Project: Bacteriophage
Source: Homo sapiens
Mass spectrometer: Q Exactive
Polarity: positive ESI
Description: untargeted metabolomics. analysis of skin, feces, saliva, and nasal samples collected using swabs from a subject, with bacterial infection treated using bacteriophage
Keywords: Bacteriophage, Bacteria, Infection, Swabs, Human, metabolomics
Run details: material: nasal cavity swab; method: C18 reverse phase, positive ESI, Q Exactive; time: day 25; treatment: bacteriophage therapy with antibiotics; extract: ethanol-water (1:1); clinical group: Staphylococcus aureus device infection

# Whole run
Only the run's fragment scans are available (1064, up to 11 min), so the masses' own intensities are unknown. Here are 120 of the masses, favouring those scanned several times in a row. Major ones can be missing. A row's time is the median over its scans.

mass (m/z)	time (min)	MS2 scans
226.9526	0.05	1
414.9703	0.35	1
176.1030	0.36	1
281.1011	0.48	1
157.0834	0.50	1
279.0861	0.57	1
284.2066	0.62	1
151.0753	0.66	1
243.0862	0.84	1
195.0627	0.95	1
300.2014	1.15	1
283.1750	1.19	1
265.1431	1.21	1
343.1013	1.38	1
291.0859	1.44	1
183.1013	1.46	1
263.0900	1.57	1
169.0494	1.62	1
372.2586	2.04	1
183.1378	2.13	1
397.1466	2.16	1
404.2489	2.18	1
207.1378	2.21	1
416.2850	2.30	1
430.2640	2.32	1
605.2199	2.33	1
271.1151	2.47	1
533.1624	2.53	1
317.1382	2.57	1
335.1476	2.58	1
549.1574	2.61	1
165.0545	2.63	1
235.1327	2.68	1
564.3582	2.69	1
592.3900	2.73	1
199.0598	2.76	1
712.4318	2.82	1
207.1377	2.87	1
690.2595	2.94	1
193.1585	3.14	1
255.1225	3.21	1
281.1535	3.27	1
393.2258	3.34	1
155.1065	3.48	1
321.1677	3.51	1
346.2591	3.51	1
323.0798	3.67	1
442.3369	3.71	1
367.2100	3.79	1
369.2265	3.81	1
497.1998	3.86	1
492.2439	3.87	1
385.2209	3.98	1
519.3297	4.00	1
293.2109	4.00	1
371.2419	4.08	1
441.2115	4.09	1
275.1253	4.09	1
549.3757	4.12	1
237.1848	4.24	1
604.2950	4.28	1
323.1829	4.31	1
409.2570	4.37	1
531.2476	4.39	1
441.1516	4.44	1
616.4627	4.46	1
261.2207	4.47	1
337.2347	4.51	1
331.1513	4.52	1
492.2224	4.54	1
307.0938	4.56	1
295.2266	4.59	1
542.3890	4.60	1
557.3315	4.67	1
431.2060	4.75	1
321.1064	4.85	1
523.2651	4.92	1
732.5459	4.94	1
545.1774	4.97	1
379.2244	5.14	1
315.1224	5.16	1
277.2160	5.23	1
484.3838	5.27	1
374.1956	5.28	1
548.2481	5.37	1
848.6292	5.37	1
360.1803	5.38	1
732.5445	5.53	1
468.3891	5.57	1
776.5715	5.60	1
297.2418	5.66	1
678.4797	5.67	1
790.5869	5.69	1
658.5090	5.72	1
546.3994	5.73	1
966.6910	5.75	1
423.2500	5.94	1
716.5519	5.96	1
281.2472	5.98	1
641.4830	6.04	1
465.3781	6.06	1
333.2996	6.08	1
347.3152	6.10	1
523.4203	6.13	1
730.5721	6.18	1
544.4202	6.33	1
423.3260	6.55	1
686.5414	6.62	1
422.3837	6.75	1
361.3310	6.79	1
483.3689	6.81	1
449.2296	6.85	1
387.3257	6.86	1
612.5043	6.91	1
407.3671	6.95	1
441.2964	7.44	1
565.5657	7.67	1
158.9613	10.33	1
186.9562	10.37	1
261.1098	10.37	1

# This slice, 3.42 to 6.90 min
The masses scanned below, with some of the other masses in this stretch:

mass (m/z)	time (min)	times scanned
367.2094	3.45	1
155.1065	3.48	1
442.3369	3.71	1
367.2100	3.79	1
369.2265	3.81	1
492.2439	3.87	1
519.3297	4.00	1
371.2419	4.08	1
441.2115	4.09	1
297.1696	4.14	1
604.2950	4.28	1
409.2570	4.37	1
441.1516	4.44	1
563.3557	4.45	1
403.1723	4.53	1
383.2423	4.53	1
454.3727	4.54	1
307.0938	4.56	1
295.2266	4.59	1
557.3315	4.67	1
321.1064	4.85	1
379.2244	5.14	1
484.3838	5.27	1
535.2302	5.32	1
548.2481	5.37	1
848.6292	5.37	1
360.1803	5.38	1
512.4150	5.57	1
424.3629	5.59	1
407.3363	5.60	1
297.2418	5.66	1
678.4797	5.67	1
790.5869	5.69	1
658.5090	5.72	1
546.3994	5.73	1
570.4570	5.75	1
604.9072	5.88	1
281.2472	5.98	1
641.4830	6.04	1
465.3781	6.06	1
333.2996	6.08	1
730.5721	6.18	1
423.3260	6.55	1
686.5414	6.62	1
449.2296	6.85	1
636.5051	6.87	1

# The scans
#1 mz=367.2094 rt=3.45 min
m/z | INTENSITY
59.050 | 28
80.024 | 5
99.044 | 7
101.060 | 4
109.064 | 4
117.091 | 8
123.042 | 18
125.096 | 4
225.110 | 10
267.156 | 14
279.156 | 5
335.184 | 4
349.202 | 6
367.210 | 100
Losses from the precursor: CH4O to 335.184. Small ions: 125.096 C8H13O+, 117.091 C6H13O2+, 101.060 C5H9O2+, 99.044 C5H7O2+, 59.050 C3H7O+. No confident formula. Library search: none.

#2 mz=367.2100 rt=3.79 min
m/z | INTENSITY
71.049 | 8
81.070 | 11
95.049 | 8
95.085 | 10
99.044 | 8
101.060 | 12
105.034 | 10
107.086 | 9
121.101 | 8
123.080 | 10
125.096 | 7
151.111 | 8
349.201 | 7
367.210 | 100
Likely formula C20H30O6 ([M+H]+, ion C20H31O6+). This scan alone may not settle the call. (p = 0.76).
Fragment ions: 71.049: C4H7O+ | 81.070: C6H9+ | 95.049: C6H7O+ | 95.085: C7H11+ | 99.044: C5H7O2+ | 101.060: C5H9O2+ | 105.034: C7H5O+ | 107.086: C8H11+ | 121.101: C9H13+ | 123.080: C8H11O+ | 125.096: C8H13O+ | 151.111: C10H15O+ | 349.201: C20H29O5+ (H2O lost) | 367.210: C20H31O6+ (precursor)

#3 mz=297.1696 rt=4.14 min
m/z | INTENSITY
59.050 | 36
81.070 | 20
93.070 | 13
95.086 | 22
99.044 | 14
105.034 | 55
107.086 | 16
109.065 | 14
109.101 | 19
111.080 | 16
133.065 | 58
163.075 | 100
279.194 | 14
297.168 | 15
Likely formula C16H24O5 ([M+H]+, ion C16H25O5+). (p = 0.88). Likely class: Benzene and substituted derivatives.
Ranked candidates for C16H24O5 [M+H]+: CC(CO)OCC(C)OCC(C)OC(=O)c1ccccc1 0.18 | 2-[2-(2-hydroxypropoxy)propoxy]propyl benzoate, CC(O)COC(C)COC(C)COC(=O)c1ccccc1 0.05 | something else 0.77
Fragment ions: 59.050: C3H7O+ | 81.070: C6H9+ | 93.070: C7H9+ | 95.086: C7H11+ | 99.044: C5H7O2+ | 105.034: C7H5O+ | 107.086: C8H11+ | 109.065: C7H9O+ | 109.101: C8H13+ | 111.080: C7H11O+ | 133.065: C9H9O+ | 163.075: C10H11O2+ | 297.168: C16H25O5+ (precursor)

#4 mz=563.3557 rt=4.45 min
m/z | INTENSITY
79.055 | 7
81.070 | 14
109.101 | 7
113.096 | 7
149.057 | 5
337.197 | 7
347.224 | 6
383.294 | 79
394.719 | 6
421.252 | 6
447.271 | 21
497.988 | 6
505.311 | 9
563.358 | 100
Best ion formula, uncertain: C30H52NaO8+. This scan alone may not settle the call.

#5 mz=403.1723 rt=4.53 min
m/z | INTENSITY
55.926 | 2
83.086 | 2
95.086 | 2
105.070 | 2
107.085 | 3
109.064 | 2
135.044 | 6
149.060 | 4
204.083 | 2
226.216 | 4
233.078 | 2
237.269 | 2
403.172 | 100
Best ion formula, uncertain: C20H28NaO7+. (p = 0.79).
Ranked candidates for C20H28O7 [M+Na]+: CC(=O)OCC12CCC(C)=CC1OC1C(O)CC(OC(C)=O)C2(C)C12CO2 0.26 | something else 0.74
Fragment ions: 83.086: C6H11+ | 95.086: C7H11+ | 105.070: C8H9+ | 107.085: C8H11+ | 109.064: C7H9O+ | 135.044: C8H7O2+ | 149.060: C9H9O2+ | 233.078: C11H14NaO4+ | 403.172: C20H28NaO7+ (precursor)

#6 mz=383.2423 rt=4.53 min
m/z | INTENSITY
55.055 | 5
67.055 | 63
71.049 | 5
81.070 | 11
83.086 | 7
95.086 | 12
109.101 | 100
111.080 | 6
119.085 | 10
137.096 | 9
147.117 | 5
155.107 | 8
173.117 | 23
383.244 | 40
Best ion formula, uncertain: C21H35O6+. This spectrum alone may not be enough to confirm it. (p = 0.72).
Fragment ions: 55.055: C4H7+ | 67.055: C5H7+ | 71.049: C4H7O+ | 81.070: C6H9+ | 83.086: C6H11+ | 95.086: C7H11+ | 109.101: C8H13+ | 111.080: C7H11O+ | 119.085: C9H11+ | 137.096: C9H13O+ | 147.117: C11H15+ | 155.107: C9H15O2+ | 173.117: C9H17O3+ | 383.244: C21H35O6+ (precursor)

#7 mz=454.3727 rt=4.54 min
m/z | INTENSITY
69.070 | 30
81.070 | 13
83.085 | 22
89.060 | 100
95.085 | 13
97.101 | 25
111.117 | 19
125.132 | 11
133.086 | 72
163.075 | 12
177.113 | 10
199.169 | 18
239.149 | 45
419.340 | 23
Likely formula C23H48O7 ([M+NH4]+, ion C23H52NO7+). (p = 0.82).
Fragment ions: 69.070: C5H9+ | 81.070: C6H9+ | 83.085: C6H11+ | 89.060: C4H9O2+ | 95.085: C7H11+ | 97.101: C7H13+ | 111.117: C8H15+ | 125.132: C9H17+ | 133.086: C6H13O3+ | 163.075: C10H11O2+ | 177.113: C8H17O4+ | 199.169: C12H23O2+ | 239.149: C10H23O6+

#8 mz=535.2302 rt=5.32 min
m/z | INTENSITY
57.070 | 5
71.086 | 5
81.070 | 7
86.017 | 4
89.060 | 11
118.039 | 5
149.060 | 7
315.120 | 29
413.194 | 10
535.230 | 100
Best ion formula, uncertain: C29H36NaO8+. (p = 0.85).
Fragment ions: 57.070: C4H9+ | 71.086: C5H11+ | 81.070: C6H9+ | 149.060: C9H9O2+ | 315.120: C16H20NaO5+ | 413.194: C22H30NaO6+ | 535.230: C29H36NaO8+ (precursor)

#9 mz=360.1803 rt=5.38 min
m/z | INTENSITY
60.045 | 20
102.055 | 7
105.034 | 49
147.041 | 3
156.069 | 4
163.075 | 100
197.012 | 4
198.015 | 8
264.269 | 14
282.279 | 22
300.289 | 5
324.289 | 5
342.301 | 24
Tentatively Di(propylene glycol) dibenzoate, CC(COCC(C)OC(=O)c1ccccc1)OC(=O)c1ccccc1 or a related isomer (C20H22O5, [M+NH4]+). (p = 0.66). Likely class: Benzene and substituted derivatives.
Ranked candidates for C20H22O5 [M+NH4]+: Di(propylene glycol) dibenzoate, CC(COCC(C)OC(=O)c1ccccc1)OC(=O)c1ccccc1 0.38 | 2-(2-benzoyloxypropoxy)propyl benzoate, CC(COC(=O)c1ccccc1)OCC(C)OC(=O)c1ccccc1 0.15 | 3-(3-benzoyloxypropoxy)propyl benzoate, O=C(OCCCOCCCOC(=O)c1ccccc1)c1ccccc1 0.12 | 2-(1-benzoyloxypropan-2-yloxy)propyl benzoate, CC(COC(=O)c1ccccc1)OC(C)COC(=O)c1ccccc1 0.08 | something else 0.27
Fragment ions: 105.034: C7H5O+ | 163.075: C10H11O2+

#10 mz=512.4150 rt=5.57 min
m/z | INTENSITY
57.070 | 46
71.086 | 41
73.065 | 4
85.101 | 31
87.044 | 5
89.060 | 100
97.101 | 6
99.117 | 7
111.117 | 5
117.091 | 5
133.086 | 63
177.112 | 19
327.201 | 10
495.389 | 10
Tentatively Dodecylheptaglycol, CCCCCCCCCCCCOCCOCCOCCOCCOCCOCCOCCO or a related isomer (C26H54O8, [M+NH4]+). (p = 0.54). Likely class: Organooxygen compounds.
Fragment ions: 57.070: C4H9+ | 71.086: C5H11+ | 73.065: C4H9O+ | 85.101: C6H13+ | 87.044: C4H7O2+ | 89.060: C4H9O2+ | 97.101: C7H13+ | 99.117: C7H15+ | 111.117: C8H15+ | 117.091: C6H13O2+ | 133.086: C6H13O3+ | 177.112: C8H17O4+ | 327.201: C14H31O8+ | 495.389: C26H55O8+ (NH3 lost)

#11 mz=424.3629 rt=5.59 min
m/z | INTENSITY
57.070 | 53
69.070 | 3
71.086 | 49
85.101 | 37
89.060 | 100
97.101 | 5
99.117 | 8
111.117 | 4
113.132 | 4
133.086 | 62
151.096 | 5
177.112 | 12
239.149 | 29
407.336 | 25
Tentatively Laureth-5, CCCCCCCCCCCCOCCOCCOCCOCCOCCO or a related isomer (C22H46O6, [M+NH4]+). (p = 0.69). Likely class: Organooxygen compounds.
Fragment ions: 57.070: C4H9+ | 71.086: C5H11+ | 85.101: C6H13+ | 97.101: C7H13+ | 99.117: C7H15+ | 111.117: C8H15+ | 113.132: C8H17+ | 151.096: C6H15O4+ | 239.149: C10H23O6+ | 407.336: C22H47O6+ (NH3 lost)

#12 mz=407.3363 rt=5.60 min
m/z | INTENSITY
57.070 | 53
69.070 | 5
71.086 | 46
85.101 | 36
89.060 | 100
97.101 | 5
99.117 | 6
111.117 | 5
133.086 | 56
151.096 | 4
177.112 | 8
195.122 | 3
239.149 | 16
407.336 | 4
Elutes with scan 11, and the two masses fit one molecule, C22H46O6, as [M+NH4]+ there and [M+H]+ here. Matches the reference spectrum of Laureth-5. Formula C22H46O6, ion [M+H]+, structure CCCCCCCCCCCCOCCOCCOCCOCCOCCO. Branching and double-bond position are not determined by this spectrum. Belongs to Organic oxygen compounds / Organooxygen compounds.
Fragment ions: 57.070: C4H9+ | 69.070: C5H9+ | 71.086: C5H11+ | 85.101: C6H13+ | 97.101: C7H13+ | 99.117: C7H15+ | 111.117: C8H15+ | 151.096: C6H15O4+ | 195.122: C8H19O5+ | 239.149: C10H23O6+ | 407.336: C22H47O6+ (precursor)

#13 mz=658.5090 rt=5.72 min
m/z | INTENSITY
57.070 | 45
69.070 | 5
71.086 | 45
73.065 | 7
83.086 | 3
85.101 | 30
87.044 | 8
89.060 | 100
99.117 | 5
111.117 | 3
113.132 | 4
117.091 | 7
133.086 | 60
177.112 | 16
Tentatively C13-Alcohol-10-ethoxylate, CCCCCCCCCCCCCOCCOCCOCCOCCOCCOCCOCCOCCOCCOCCO or a related isomer (C33H68O11, [M+NH4]+). (p = 0.53). Likely class: Organooxygen compounds.
Ranked candidates for C33H68O11 [M+NH4]+: C13-Alcohol-10-ethoxylate, CCCCCCCCCCCCCOCCOCCOCCOCCOCCOCCOCCOCCOCCOCCO 0.38 | CC(C)CCCCCCCCCCOCCOCCOCCOCCOCCOCCOCCOCCOCCOCCO 0.04 | something else 0.58
Fragment ions: 57.070: C4H9+ | 69.070: C5H9+ | 71.086: C5H11+ | 73.065: C4H9O+ | 85.101: C6H13+ | 87.044: C4H7O2+ | 89.060: C4H9O2+ | 99.117: C7H15+ | 117.091: C6H13O2+ | 133.086: C6H13O3+ | 177.112: C8H17O4+

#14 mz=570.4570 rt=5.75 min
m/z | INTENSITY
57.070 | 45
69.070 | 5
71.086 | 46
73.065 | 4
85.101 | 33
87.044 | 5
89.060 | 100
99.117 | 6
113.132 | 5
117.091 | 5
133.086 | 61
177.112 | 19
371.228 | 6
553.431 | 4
Tentatively CCCCCCCCCCCCCOCCOCCOCCOCCOCCOCCOCCOCCO or a related isomer (C29H60O9, [M+NH4]+). (p = 0.52). Likely class: Organooxygen compounds.
Ranked candidates for C29H60O9 [M+NH4]+: CCCCCCCCCCCCCOCCOCCOCCOCCOCCOCCOCCOCCO 0.41 | CC(C)CCCCCCCCCCOCCOCCOCCOCCOCCOCCOCCOCCO 0.10 | something else 0.49
Fragment ions: 57.070: C4H9+ | 69.070: C5H9+ | 71.086: C5H11+ | 73.065: C4H9O+ | 85.101: C6H13+ | 87.044: C4H7O2+ | 89.060: C4H9O2+ | 99.117: C7H15+ | 113.132: C8H17+ | 117.091: C6H13O2+ | 133.086: C6H13O3+ | 177.112: C8H17O4+ | 371.228: C16H35O9+ | 553.431: C29H61O9+ (NH3 lost)

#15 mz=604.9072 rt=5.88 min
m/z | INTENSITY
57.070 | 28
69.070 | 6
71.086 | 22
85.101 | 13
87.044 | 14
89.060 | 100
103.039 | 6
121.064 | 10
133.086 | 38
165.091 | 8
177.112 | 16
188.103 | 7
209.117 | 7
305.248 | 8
Small ions: 165.091 C10H13O2+, 133.086 C6H13O3+, 121.064 C8H9O+, 103.039 C4H7O3+, 89.060 C4H9O2+, 87.044 C4H7O2+, 85.101 C6H13+, 71.086 C5H11+, 69.070 C5H9+, 57.070 C4H9+. No confident formula. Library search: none.

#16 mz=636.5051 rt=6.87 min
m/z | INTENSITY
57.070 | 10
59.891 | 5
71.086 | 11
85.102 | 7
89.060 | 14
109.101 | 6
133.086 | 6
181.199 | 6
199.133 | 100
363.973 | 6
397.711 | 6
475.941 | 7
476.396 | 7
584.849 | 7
Small ions: 133.086 C6H13O3+, 109.101 C8H13+, 89.060 C4H9O2+, 85.102 C6H13+, 71.086 C5H11+, 57.070 C4H9+. Ranked ion formulas (unconfirmed): C34H70NO9+ 0.28. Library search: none.

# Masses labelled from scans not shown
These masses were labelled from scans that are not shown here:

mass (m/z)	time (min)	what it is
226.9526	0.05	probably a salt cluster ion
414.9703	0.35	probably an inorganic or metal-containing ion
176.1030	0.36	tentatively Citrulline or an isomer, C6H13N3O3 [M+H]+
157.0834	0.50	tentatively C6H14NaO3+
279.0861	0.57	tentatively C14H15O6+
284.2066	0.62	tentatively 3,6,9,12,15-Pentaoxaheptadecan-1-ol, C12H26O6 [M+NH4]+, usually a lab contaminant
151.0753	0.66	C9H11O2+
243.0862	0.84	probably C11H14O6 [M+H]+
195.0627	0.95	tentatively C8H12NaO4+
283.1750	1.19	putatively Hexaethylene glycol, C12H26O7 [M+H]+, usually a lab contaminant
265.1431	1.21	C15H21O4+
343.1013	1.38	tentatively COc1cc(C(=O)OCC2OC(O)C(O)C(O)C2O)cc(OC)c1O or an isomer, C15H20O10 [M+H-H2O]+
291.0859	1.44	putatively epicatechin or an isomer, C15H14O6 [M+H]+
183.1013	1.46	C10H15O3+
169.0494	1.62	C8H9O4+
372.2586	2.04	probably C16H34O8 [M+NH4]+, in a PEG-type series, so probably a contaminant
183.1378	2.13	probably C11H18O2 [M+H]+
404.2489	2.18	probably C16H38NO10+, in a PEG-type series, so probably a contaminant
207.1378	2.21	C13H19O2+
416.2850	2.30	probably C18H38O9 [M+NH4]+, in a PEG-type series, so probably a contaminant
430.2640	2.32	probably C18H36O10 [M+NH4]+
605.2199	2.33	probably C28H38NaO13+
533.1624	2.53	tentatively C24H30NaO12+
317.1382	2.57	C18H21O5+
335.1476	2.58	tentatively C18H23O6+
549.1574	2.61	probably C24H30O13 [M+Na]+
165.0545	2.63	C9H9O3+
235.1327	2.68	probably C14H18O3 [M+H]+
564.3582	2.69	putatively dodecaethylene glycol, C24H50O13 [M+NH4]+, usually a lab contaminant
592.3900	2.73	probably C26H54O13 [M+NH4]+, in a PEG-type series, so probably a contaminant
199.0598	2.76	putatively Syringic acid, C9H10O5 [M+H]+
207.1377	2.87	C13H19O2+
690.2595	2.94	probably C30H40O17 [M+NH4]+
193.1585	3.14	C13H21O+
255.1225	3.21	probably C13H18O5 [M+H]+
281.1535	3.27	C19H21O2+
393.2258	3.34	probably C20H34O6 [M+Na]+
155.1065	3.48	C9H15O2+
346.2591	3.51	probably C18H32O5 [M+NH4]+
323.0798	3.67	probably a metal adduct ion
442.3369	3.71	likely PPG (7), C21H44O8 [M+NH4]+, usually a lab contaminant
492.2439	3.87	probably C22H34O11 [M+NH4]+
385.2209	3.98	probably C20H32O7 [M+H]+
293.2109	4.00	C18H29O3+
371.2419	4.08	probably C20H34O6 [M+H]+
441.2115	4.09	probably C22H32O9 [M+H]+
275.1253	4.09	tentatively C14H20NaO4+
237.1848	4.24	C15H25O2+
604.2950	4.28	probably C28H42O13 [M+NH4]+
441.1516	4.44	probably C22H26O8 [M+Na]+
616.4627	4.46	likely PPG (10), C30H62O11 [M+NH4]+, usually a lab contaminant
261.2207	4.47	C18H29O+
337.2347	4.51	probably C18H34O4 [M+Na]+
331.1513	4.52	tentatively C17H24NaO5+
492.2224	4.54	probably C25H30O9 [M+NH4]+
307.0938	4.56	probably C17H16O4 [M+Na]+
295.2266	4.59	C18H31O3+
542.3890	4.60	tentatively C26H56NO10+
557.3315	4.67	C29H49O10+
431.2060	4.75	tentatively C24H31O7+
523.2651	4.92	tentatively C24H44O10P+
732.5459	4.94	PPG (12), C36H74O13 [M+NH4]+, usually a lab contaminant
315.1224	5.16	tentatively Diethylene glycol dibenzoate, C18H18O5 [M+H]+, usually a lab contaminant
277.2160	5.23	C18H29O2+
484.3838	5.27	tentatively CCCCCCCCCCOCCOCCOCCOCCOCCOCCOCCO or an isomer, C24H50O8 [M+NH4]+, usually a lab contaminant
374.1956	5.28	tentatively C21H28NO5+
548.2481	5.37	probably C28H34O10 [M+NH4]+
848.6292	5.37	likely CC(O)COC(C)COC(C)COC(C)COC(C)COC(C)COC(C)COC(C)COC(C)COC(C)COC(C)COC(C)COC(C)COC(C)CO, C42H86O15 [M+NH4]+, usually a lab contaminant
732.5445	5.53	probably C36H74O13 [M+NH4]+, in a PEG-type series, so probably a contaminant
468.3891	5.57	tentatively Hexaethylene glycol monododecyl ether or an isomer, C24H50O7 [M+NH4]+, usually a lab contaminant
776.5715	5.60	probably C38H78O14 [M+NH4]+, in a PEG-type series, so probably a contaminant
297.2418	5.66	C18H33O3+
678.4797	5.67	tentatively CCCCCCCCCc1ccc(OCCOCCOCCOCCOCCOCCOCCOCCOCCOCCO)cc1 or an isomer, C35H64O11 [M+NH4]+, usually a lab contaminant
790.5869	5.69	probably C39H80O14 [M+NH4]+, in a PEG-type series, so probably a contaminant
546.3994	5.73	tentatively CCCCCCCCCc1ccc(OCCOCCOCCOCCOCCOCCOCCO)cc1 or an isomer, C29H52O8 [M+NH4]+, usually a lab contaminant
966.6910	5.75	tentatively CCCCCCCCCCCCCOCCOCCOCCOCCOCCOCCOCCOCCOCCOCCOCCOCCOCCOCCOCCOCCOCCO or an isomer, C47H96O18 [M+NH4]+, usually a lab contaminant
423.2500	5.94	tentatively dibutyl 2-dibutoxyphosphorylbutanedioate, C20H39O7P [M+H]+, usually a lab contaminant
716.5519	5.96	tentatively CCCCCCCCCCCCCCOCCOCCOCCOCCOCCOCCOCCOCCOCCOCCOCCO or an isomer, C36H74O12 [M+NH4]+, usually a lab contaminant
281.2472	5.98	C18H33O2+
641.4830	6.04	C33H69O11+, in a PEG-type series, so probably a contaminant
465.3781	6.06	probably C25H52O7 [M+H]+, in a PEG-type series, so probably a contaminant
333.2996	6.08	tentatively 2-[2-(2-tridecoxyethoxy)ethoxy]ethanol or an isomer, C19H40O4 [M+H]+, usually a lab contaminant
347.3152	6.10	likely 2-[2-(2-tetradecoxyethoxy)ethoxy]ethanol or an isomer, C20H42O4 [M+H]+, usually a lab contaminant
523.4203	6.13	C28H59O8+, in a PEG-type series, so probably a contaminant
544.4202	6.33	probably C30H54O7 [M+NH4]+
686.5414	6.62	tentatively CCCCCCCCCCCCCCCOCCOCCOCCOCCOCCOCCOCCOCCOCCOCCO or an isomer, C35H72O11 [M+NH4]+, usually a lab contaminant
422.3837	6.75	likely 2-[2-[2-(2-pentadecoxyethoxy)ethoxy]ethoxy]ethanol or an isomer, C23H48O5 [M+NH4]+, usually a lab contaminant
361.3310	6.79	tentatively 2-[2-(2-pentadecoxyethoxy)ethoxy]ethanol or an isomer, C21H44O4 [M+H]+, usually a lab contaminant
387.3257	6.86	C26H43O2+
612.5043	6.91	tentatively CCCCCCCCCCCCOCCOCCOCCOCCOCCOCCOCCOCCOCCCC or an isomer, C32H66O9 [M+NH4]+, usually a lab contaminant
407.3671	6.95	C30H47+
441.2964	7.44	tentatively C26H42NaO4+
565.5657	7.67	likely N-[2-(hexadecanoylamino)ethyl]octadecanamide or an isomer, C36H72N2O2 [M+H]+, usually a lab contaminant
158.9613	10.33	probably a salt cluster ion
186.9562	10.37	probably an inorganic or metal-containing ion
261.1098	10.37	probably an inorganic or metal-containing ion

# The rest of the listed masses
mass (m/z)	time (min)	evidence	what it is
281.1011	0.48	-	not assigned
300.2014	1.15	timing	probably [M+NH4]+ of the molecule that gives 283.1750 (putatively Hexaethylene glycol), usually a lab contaminant
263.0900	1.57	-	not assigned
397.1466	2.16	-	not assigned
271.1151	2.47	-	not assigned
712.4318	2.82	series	probably a PEG-type polymer or detergent, one of a series with steps of C2H4O
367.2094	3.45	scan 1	not assigned
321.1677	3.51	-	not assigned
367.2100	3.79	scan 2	probably C20H30O6 [M+H]+
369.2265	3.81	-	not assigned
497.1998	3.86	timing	probably [M+Na]+ of the molecule that gives 492.2439 (C22H34O11)
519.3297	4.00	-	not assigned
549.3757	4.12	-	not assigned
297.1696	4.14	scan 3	probably C16H24O5 [M+H]+
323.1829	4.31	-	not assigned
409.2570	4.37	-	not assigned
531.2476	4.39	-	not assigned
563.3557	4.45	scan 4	tentatively C30H52NaO8+
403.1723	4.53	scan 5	tentatively C20H28NaO7+
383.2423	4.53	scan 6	tentatively C21H35O6+
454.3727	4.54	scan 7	probably C23H48O7 [M+NH4]+, in a PEG-type series, so probably a contaminant
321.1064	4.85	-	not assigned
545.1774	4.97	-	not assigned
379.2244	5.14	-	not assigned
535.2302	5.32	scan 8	tentatively C29H36NaO8+
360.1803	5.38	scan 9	tentatively Di(propylene glycol) dibenzoate or an isomer, C20H22O5 [M+NH4]+, usually a lab contaminant
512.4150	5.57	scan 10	tentatively Dodecylheptaglycol or an isomer, C26H54O8 [M+NH4]+, usually a lab contaminant
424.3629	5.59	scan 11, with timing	probably [M+NH4]+ of the molecule that gives 407.3363 (putatively Laureth-5 or an isomer), usually a lab contaminant
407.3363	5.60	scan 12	putatively Laureth-5 or an isomer, C22H46O6 [M+H]+, usually a lab contaminant
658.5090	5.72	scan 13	tentatively C13-Alcohol-10-ethoxylate or an isomer, C33H68O11 [M+NH4]+, usually a lab contaminant
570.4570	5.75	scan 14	tentatively CCCCCCCCCCCCCOCCOCCOCCOCCOCCOCCOCCOCCO or an isomer, C29H60O9 [M+NH4]+, usually a lab contaminant
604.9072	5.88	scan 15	not assigned
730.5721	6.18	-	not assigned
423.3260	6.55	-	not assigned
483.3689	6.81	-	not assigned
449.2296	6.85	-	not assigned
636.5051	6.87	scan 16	not assigned

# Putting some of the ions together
- At 1.19 min, 2 masses probably come from one molecule, putatively Hexaethylene glycol (C12H26O7), usually a lab contaminant: 283.1750 [M+H]+ and 300.2014 [M+NH4]+.
- At 3.87 min, 2 masses probably come from one molecule, C22H34O11: 492.2439 [M+NH4]+ and 497.1998 [M+Na]+.
- At 5.60 min, 2 masses probably come from one molecule, putatively Laureth-5 or an isomer (C22H46O6), usually a lab contaminant: 407.3363 [M+H]+ and 424.3629 [M+NH4]+.